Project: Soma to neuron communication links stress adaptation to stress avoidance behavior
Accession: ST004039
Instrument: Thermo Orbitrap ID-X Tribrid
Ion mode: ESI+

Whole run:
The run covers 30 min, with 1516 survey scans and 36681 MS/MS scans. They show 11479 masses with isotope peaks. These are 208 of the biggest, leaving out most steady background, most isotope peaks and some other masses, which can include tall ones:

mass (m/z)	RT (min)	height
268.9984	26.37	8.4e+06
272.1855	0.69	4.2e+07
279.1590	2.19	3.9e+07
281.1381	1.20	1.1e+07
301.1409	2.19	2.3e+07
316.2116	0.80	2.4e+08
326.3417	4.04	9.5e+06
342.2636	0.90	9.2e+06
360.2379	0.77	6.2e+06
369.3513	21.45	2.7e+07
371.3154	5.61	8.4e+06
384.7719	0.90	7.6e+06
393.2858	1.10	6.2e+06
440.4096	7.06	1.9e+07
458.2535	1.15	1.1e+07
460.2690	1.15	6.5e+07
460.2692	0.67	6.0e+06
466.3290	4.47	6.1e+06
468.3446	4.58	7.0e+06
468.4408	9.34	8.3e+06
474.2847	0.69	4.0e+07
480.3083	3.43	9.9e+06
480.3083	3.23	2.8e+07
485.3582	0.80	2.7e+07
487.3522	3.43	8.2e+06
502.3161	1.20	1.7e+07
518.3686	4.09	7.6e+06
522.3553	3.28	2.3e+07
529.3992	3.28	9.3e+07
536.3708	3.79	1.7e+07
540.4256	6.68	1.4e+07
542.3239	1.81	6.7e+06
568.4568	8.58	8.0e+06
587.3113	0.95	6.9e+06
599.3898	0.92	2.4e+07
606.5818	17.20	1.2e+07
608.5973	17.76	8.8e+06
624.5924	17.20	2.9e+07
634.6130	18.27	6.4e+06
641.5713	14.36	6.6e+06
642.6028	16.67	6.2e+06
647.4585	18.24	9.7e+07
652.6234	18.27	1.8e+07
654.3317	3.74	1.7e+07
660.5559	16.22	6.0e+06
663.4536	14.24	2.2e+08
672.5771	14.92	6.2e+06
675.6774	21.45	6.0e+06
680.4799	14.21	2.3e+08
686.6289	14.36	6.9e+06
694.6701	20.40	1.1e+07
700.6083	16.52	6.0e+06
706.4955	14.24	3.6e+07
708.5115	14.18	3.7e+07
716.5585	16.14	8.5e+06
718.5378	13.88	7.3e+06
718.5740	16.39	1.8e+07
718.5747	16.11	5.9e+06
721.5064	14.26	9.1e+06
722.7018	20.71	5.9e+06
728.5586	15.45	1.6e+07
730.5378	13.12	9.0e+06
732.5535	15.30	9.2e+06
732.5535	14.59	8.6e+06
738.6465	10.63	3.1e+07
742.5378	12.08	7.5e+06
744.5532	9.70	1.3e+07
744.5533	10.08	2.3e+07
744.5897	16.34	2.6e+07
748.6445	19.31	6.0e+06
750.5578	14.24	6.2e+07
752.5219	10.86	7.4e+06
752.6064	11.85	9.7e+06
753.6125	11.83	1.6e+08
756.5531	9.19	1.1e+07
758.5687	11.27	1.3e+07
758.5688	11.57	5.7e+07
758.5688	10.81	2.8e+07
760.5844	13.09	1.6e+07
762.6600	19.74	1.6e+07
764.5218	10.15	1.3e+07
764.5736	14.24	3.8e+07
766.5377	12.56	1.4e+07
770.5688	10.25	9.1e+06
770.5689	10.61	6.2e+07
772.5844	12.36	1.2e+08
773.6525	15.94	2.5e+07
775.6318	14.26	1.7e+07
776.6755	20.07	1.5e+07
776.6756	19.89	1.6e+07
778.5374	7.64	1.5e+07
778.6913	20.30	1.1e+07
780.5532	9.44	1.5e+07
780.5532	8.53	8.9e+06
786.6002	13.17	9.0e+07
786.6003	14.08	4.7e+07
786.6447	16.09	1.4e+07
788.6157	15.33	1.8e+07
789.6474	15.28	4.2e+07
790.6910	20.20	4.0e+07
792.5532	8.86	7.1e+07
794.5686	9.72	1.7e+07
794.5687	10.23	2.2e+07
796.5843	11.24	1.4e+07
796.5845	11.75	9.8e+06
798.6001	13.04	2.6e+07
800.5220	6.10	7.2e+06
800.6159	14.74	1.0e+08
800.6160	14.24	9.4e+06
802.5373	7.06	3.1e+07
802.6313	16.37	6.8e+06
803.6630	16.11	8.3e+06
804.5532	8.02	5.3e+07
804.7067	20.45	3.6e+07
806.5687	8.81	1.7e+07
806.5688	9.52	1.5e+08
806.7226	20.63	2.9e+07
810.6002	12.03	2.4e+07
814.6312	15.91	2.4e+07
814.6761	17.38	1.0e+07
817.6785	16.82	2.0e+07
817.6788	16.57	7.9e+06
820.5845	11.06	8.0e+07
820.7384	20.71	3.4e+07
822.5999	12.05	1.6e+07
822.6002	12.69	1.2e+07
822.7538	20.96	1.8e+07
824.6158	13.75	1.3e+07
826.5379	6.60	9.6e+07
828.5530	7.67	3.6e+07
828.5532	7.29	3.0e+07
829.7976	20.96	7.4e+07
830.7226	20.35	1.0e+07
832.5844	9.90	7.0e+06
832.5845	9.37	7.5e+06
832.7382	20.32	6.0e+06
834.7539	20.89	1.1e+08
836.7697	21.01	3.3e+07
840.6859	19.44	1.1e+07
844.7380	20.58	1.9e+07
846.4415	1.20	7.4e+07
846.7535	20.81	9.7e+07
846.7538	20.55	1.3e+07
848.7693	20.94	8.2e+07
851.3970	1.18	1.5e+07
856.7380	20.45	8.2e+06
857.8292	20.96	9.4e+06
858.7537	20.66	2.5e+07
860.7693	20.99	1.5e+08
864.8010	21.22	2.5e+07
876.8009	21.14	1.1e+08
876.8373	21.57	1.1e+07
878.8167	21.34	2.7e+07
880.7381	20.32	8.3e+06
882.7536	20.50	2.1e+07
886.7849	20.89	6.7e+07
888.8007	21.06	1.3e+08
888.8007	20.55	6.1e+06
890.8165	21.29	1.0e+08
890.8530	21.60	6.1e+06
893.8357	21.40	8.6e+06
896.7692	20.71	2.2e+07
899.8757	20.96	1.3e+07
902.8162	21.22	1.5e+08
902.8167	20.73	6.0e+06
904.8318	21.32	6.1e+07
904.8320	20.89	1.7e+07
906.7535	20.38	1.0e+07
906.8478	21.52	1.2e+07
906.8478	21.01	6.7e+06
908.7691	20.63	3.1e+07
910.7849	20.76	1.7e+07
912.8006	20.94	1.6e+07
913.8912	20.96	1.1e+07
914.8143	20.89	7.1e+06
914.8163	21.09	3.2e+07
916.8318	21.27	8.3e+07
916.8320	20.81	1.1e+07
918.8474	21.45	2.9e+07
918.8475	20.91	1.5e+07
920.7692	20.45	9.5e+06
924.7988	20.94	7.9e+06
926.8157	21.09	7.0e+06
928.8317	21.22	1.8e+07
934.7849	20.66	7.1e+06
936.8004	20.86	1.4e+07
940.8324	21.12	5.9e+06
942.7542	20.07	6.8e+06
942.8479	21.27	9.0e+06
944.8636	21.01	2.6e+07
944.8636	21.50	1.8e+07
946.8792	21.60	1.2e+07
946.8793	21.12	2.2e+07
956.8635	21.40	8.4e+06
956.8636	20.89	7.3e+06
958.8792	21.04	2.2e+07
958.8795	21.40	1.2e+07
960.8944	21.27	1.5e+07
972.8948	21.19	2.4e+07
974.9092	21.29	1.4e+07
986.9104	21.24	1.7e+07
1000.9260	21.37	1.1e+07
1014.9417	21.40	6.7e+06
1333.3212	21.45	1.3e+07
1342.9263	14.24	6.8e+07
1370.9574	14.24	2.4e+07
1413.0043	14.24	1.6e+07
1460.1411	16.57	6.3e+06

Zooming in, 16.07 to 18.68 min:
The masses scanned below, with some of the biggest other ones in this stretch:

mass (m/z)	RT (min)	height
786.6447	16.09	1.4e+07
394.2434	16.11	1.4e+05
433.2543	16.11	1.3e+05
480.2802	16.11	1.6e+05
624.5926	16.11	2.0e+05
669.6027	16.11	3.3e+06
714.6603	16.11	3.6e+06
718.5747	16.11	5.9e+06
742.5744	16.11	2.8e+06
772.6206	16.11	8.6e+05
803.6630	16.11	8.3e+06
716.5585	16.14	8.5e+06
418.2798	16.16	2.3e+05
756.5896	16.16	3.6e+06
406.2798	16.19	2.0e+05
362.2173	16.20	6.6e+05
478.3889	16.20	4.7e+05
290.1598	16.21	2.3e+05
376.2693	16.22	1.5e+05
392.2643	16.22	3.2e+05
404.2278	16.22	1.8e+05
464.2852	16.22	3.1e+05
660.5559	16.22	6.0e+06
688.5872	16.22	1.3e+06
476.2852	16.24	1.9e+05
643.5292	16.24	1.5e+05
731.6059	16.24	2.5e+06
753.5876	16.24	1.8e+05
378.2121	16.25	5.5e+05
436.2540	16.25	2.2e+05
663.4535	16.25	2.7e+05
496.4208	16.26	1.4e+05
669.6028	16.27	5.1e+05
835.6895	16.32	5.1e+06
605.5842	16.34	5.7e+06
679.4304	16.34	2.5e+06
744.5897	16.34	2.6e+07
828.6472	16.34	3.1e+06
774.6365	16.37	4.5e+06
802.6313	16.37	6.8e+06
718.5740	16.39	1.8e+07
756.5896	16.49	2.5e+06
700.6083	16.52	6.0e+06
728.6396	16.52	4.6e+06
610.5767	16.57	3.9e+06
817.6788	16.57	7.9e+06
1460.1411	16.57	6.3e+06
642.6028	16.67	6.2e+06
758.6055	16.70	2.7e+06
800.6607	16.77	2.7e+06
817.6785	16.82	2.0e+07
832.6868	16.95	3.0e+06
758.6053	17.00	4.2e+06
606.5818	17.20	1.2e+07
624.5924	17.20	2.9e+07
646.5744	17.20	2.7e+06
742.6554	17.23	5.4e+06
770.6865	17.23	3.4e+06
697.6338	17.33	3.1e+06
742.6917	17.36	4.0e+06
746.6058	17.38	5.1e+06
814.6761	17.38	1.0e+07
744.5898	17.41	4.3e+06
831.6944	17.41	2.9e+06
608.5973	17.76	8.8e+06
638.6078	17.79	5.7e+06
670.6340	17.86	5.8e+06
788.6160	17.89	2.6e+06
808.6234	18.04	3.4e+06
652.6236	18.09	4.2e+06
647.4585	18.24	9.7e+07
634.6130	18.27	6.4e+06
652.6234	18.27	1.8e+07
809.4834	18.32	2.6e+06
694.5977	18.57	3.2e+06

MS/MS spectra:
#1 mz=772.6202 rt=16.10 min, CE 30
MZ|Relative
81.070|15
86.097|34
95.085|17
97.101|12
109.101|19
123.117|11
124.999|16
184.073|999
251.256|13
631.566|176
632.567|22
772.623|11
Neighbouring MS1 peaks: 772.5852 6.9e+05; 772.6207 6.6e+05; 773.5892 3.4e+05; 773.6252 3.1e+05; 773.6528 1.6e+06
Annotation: [M+H]+ of PC O-36:2, C44H86NO7P.
Fragment ions:
  184.073 C5H15NO4P+
  631.566 C41H75O4+
  772.623 C44H87NO7P+ (precursor)

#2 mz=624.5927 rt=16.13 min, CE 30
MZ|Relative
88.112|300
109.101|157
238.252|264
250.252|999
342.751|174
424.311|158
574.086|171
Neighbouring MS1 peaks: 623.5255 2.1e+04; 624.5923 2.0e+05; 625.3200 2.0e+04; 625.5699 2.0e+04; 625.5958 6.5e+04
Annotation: Composition C39H78NO4+; not identified further.
Fragment ions:
  88.112 C5H14N+
  109.101 C8H13+
  238.252 C16H32N+
  250.252 C17H32N+

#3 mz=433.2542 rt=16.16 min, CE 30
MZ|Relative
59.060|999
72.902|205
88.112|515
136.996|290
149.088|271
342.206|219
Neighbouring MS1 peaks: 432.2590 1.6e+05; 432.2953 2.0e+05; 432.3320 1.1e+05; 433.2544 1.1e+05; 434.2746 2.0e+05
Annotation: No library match. Formula: undetermined. Small ions: 88.112 C5H14N+, 59.060 C2H7N2+.

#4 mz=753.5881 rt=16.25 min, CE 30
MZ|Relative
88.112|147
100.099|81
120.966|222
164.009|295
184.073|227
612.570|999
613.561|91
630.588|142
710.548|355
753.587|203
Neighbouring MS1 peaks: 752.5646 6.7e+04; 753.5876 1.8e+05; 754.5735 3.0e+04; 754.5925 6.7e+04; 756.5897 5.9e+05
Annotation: Composition C41H83N2NaO6P+; not identified further. Likely class: Organic phosphoric acids and derivatives.
Fragment ions:
  88.112 C5H14N+
  164.009 C2H8NNaO4P+
  612.570 C39H75NNaO2+ (loss of C2H8NO4P)
  753.587 C41H83N2NaO6P+ (precursor)

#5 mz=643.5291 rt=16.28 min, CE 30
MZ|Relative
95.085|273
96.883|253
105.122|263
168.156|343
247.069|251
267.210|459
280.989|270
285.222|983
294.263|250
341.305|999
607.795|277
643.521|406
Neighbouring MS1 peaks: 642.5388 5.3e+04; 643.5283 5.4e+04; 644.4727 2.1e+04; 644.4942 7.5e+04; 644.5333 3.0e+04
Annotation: Best ion formula, uncertain: C41H71O5+.

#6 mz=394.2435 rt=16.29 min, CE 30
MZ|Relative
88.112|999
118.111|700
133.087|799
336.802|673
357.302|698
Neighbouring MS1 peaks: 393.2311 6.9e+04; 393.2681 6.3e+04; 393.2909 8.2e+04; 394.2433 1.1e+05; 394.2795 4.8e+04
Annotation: Best ion formula, uncertain: C18H36NO8+. Another ion of the same compound would help confirm this. Some main peaks are unassigned, so the spectrum may be mixed. The spectrum may be mixed.

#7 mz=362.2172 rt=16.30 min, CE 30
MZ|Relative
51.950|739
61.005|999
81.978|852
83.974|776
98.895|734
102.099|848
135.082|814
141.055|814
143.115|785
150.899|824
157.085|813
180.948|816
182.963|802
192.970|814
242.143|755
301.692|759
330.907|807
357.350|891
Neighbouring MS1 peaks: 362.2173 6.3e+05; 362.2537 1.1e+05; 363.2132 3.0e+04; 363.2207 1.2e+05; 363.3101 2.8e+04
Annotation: Best ion formula, uncertain: C17H32NO7+. A better scan would help confirm this. Some main peaks are unassigned, so the spectrum may be mixed.

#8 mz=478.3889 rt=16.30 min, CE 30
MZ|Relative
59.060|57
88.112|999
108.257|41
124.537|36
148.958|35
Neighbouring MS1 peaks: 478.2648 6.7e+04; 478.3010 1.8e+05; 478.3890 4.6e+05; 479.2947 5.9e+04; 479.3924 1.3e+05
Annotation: Best ion formula, uncertain: C29H52NO4+. Likely class: Steroids and steroid derivatives.
Fragment ions:
  88.112 C5H14N+

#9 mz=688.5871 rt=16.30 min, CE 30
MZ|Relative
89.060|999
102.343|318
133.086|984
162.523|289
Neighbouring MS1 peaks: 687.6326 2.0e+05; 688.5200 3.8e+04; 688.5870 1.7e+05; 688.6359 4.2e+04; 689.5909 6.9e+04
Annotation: Composition C43H78NO5+; not identified further. A better scan would help confirm this.

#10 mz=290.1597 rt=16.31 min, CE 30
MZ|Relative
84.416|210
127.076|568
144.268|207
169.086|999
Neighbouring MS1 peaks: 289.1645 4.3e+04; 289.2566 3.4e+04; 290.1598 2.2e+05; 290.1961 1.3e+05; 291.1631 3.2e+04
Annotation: Likely formula C13H20O6 ([M+NH4]+, ion C13H24NO6+). A better scan would help confirm this.
Fragment ions:
  127.076 C7H11O2+ (loss of C6H13NO4)
  169.086 C9H13O3+ (loss of C4H11NO3)

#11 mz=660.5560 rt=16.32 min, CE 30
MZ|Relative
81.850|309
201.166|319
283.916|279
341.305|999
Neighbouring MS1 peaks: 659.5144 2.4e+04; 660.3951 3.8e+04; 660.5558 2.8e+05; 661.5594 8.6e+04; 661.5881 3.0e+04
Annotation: Best ion formula, uncertain: C41H74NO5+.
Fragment ions:
  341.305 C21H41O3+

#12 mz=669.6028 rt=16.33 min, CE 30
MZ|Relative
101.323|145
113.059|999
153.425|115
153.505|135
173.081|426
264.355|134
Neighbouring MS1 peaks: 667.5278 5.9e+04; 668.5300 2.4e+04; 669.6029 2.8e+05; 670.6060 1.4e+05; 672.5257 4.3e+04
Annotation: Likely formula C41H80O6 ([M+H]+, ion C41H81O6+). A better scan would help confirm this.
Fragment ions:
  113.059 C6H9O2+
  173.081 C8H13O4+

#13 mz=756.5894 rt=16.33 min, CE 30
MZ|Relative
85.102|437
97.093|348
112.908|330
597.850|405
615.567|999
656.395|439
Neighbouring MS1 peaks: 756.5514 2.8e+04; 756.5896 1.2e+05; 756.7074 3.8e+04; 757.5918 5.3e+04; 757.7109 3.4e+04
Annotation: Best ion formula, uncertain: C43H83NO7P+. Some main peaks are unassigned, so the spectrum may be mixed.

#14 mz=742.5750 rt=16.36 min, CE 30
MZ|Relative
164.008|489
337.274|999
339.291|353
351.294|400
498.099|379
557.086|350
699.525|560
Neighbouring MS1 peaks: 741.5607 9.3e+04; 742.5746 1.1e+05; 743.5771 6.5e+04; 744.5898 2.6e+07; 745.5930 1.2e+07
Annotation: Best ion formula, uncertain: C42H81NO7P+.

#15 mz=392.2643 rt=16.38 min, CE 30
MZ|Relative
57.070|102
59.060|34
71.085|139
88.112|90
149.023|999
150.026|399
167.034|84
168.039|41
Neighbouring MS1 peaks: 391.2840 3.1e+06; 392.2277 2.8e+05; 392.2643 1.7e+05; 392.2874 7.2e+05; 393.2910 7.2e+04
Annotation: Best ion formula, uncertain: C19H38NO7+. Another ion of the same compound would help confirm this. The spectrum may be mixed.
Fragment ions:
  57.070 C4H9+
  71.085 C5H11+
  88.112 C5H14N+
  149.023 C8H5O3+
  167.034 C8H7O4+

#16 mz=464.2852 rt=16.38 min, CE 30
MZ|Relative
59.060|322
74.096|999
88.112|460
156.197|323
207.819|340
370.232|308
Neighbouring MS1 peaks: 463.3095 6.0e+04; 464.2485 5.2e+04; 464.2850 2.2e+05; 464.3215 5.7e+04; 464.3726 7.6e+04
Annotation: Best ion formula, uncertain: C22H42NO9+. Another ion of the same compound would help confirm this.
Fragment ions:
  74.096 C4H12N+
  88.112 C5H14N+

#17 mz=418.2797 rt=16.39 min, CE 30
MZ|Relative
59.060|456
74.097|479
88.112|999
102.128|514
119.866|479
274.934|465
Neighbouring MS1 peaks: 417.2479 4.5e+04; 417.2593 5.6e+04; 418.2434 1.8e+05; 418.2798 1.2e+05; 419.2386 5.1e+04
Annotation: Best ion formula, uncertain: C21H40NO7+. A better scan would help confirm this. The spectrum may be mixed.
Fragment ions:
  74.097 C4H12N+
  88.112 C5H14N+
  102.128 C6H16N+

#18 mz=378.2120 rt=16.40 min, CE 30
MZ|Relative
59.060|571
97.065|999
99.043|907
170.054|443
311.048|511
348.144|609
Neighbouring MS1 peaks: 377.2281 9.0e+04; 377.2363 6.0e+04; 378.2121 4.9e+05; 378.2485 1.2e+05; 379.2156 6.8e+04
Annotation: Composition C17H32NO8+; not identified further. A better scan would help confirm this. Some main peaks are unassigned, so the spectrum may be mixed.

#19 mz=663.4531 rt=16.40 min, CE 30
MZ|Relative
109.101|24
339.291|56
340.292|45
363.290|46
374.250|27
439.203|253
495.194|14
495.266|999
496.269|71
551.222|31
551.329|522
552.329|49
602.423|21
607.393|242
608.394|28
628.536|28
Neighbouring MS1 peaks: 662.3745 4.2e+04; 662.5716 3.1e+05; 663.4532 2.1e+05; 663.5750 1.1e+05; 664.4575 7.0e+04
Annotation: Likely Tris(2,4-di-tert-butylphenyl)phosphate, CC(C)(C)c1ccc(OP(=O)(Oc2ccc(C(C)(C)C)cc2C(C)(C)C)Oc2ccc(C(C)(C)C)cc2C(C)(C)C)c(C(C)(C)C)c1 (C42H63O4P, [M+H]+). Likely class: Organic phosphoric acids and derivatives.
Possible structures for C42H63O4P [M+H]+ (probability):
  Tris(2,4-di-tert-butylphenyl)phosphate, CC(C)(C)c1ccc(OP(=O)(Oc2ccc(C(C)(C)C)cc2C(C)(C)C)Oc2ccc(C(C)(C)C)cc2C(C)(C)C)c(C(C)(C)C)c1 (0.82)
  something else (0.18)
Fragment ions:
  439.203 C26H32O4P+
  495.266 C30H40O4P+ (loss of C12H24)
  551.329 C34H48O4P+ (loss of C8H16)

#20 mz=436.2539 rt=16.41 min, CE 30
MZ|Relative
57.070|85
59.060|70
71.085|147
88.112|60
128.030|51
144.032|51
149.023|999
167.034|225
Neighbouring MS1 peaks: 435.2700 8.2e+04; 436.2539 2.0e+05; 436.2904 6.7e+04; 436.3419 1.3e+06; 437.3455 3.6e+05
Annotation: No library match. Formula: undetermined. Small ions: 88.112 C5H14N+, 71.085 C5H11+, 59.060 C2H7N2+, 57.070 C4H9+. The spectrum may be mixed.

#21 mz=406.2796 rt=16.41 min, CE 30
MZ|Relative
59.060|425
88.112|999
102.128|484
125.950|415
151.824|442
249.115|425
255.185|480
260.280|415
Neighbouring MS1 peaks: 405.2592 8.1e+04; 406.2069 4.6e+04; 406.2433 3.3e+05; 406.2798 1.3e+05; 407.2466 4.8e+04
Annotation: Best ion formula, uncertain: C20H40NO7+. A better scan would help confirm this. The spectrum may be mixed.

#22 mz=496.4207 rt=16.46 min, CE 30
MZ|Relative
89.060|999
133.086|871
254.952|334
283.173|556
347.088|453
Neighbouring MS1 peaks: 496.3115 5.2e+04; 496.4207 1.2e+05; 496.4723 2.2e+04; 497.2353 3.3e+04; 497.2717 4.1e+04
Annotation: Best ion formula, uncertain: C26H58NO7+. The spectrum may be mixed.
Possible structures for C26H54O7 [M+NH4]+ (probability):
  3,6,9,12,15,18-Hexaoxadotriacontan-1-ol, CCCCCCCCCCCCCCOCCOCCOCCOCCOCCOCCO (0.26)
  something else (0.74)

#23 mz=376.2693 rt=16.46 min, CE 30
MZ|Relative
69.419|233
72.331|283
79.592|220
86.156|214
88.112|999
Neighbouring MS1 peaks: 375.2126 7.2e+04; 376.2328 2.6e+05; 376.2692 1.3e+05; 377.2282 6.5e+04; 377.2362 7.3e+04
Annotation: Best ion formula, uncertain: C19H38NO6+. A better scan would help confirm this. The spectrum may be mixed.
Fragment ions:
  88.112 C5H14N+

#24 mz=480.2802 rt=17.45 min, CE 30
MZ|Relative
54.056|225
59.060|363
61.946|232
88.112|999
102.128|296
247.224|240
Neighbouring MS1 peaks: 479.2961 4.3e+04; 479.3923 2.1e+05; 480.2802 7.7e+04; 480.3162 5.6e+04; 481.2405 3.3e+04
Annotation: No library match. Formula: undetermined. Small ions: 88.112 C5H14N+, 59.060 C2H7N2+. The spectrum may be mixed.

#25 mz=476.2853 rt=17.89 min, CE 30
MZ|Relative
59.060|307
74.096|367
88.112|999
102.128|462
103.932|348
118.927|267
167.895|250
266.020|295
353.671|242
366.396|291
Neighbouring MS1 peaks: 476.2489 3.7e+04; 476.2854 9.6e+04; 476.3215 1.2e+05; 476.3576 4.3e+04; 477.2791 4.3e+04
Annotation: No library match. Tentative formulas, best first: C23H42NO9+, score 0.21. Small ions: 102.128 C6H16N+, 88.112 C5H14N+, 74.096 C4H12N+, 59.060 C2H7N2+. The spectrum may be mixed.

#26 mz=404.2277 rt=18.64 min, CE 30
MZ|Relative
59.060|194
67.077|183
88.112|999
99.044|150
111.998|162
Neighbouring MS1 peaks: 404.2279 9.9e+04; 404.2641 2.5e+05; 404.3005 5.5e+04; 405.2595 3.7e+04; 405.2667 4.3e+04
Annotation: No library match. Formula: undetermined. Small ions: 99.044 C5H7O2+, 88.112 C5H14N+, 59.060 C2H7N2+. The spectrum may be mixed.

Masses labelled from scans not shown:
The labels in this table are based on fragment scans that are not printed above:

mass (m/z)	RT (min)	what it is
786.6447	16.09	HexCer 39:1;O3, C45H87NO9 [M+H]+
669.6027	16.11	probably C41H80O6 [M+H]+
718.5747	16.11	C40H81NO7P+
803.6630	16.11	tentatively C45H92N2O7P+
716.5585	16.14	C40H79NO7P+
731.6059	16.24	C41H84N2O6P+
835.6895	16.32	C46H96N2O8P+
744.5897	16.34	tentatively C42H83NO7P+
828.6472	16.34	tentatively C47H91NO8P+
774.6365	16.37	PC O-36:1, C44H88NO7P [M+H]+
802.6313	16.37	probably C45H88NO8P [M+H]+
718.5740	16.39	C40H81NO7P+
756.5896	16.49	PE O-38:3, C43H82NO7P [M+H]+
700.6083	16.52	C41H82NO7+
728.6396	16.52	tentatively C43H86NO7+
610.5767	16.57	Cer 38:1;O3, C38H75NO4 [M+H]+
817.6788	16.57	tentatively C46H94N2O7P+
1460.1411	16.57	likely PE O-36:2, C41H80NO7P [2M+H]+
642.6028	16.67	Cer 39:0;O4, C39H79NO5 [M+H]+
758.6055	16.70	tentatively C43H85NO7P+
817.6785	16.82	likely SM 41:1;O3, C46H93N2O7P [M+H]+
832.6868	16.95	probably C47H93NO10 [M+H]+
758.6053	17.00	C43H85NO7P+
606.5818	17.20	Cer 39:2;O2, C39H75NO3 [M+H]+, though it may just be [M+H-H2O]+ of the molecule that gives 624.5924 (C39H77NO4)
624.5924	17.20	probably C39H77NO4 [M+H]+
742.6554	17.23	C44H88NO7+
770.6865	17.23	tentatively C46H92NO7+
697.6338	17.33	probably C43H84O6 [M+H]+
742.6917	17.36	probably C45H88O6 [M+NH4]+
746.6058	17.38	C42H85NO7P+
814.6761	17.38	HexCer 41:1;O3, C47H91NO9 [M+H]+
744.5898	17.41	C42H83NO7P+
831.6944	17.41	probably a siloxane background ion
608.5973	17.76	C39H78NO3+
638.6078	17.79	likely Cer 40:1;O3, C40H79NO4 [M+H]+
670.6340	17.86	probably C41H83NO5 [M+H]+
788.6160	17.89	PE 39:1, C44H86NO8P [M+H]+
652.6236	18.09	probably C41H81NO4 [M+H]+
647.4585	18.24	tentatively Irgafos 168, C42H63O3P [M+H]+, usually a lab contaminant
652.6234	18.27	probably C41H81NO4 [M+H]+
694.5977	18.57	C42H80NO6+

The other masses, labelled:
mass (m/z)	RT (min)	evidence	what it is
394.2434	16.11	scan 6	tentatively C18H36NO8+ (the spectrum may be mixed)
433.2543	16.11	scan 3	unknown
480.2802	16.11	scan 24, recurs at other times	unknown (perhaps background, or a peak's tail)
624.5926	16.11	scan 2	C39H78NO4+
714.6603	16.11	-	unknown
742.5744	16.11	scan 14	tentatively C42H81NO7P+
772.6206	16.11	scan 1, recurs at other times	PC O-36:2, C44H86NO7P [M+H]+ (perhaps background, or a peak's tail)
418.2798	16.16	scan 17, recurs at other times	tentatively C21H40NO7+ (the spectrum may be mixed) (perhaps background, or a peak's tail)
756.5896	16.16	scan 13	tentatively C43H83NO7P+ (the spectrum may be mixed)
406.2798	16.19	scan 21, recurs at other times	tentatively C20H40NO7+ (the spectrum may be mixed) (perhaps background, or a peak's tail)
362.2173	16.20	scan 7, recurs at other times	tentatively C17H32NO7+ (the spectrum may be mixed) (perhaps background, or a peak's tail)
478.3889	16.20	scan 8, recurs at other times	tentatively C29H52NO4+ (perhaps background, or a peak's tail)
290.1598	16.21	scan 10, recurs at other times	probably C13H20O6 [M+NH4]+ (perhaps background, or a peak's tail)
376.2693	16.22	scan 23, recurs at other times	tentatively C19H38NO6+ (the spectrum may be mixed) (perhaps background, or a peak's tail)
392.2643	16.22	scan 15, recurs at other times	tentatively C19H38NO7+ (the spectrum may be mixed) (perhaps background, or a peak's tail)
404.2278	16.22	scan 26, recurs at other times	unknown (perhaps background, or a peak's tail)
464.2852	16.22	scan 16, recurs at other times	tentatively C22H42NO9+ (perhaps background, or a peak's tail)
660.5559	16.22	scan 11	tentatively C41H74NO5+
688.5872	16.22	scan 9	probably C43H78NO5+
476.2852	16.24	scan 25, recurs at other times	unknown (perhaps background, or a peak's tail)
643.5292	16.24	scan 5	tentatively C41H71O5+
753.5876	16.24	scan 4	C41H83N2NaO6P+
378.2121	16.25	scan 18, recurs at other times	probably C17H32NO8+ (the spectrum may be mixed) (perhaps background, or a peak's tail)
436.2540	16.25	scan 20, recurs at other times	unknown (perhaps background, or a peak's tail)
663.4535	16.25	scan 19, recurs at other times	likely Tris(2,4-di-tert-butylphenyl)phosphate, C42H63O4P [M+H]+, usually a lab contaminant (perhaps background, or a peak's tail)
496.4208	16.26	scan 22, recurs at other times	tentatively C26H58NO7+ (the spectrum may be mixed) (perhaps background, or a peak's tail)
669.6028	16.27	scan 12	probably C41H80O6 [M+H]+
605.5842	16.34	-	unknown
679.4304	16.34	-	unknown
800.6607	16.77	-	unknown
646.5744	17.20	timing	probably [M+Na]+ of the molecule that gives 624.5924 (C39H77NO4)
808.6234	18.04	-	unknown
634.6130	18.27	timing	probably [M+H-H2O]+ of the molecule that gives 652.6234 (C41H81NO4)
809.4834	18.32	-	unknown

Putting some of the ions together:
- At 17.20 min, 2 masses probably come from one molecule, C39H77NO4: 624.5924 [M+H]+ and 646.5744 [M+Na]+.
- At 18.27 min, 2 masses probably come from one molecule, C41H81NO4: 652.6234 [M+H]+ and 634.6130 [M+H-H2O]+.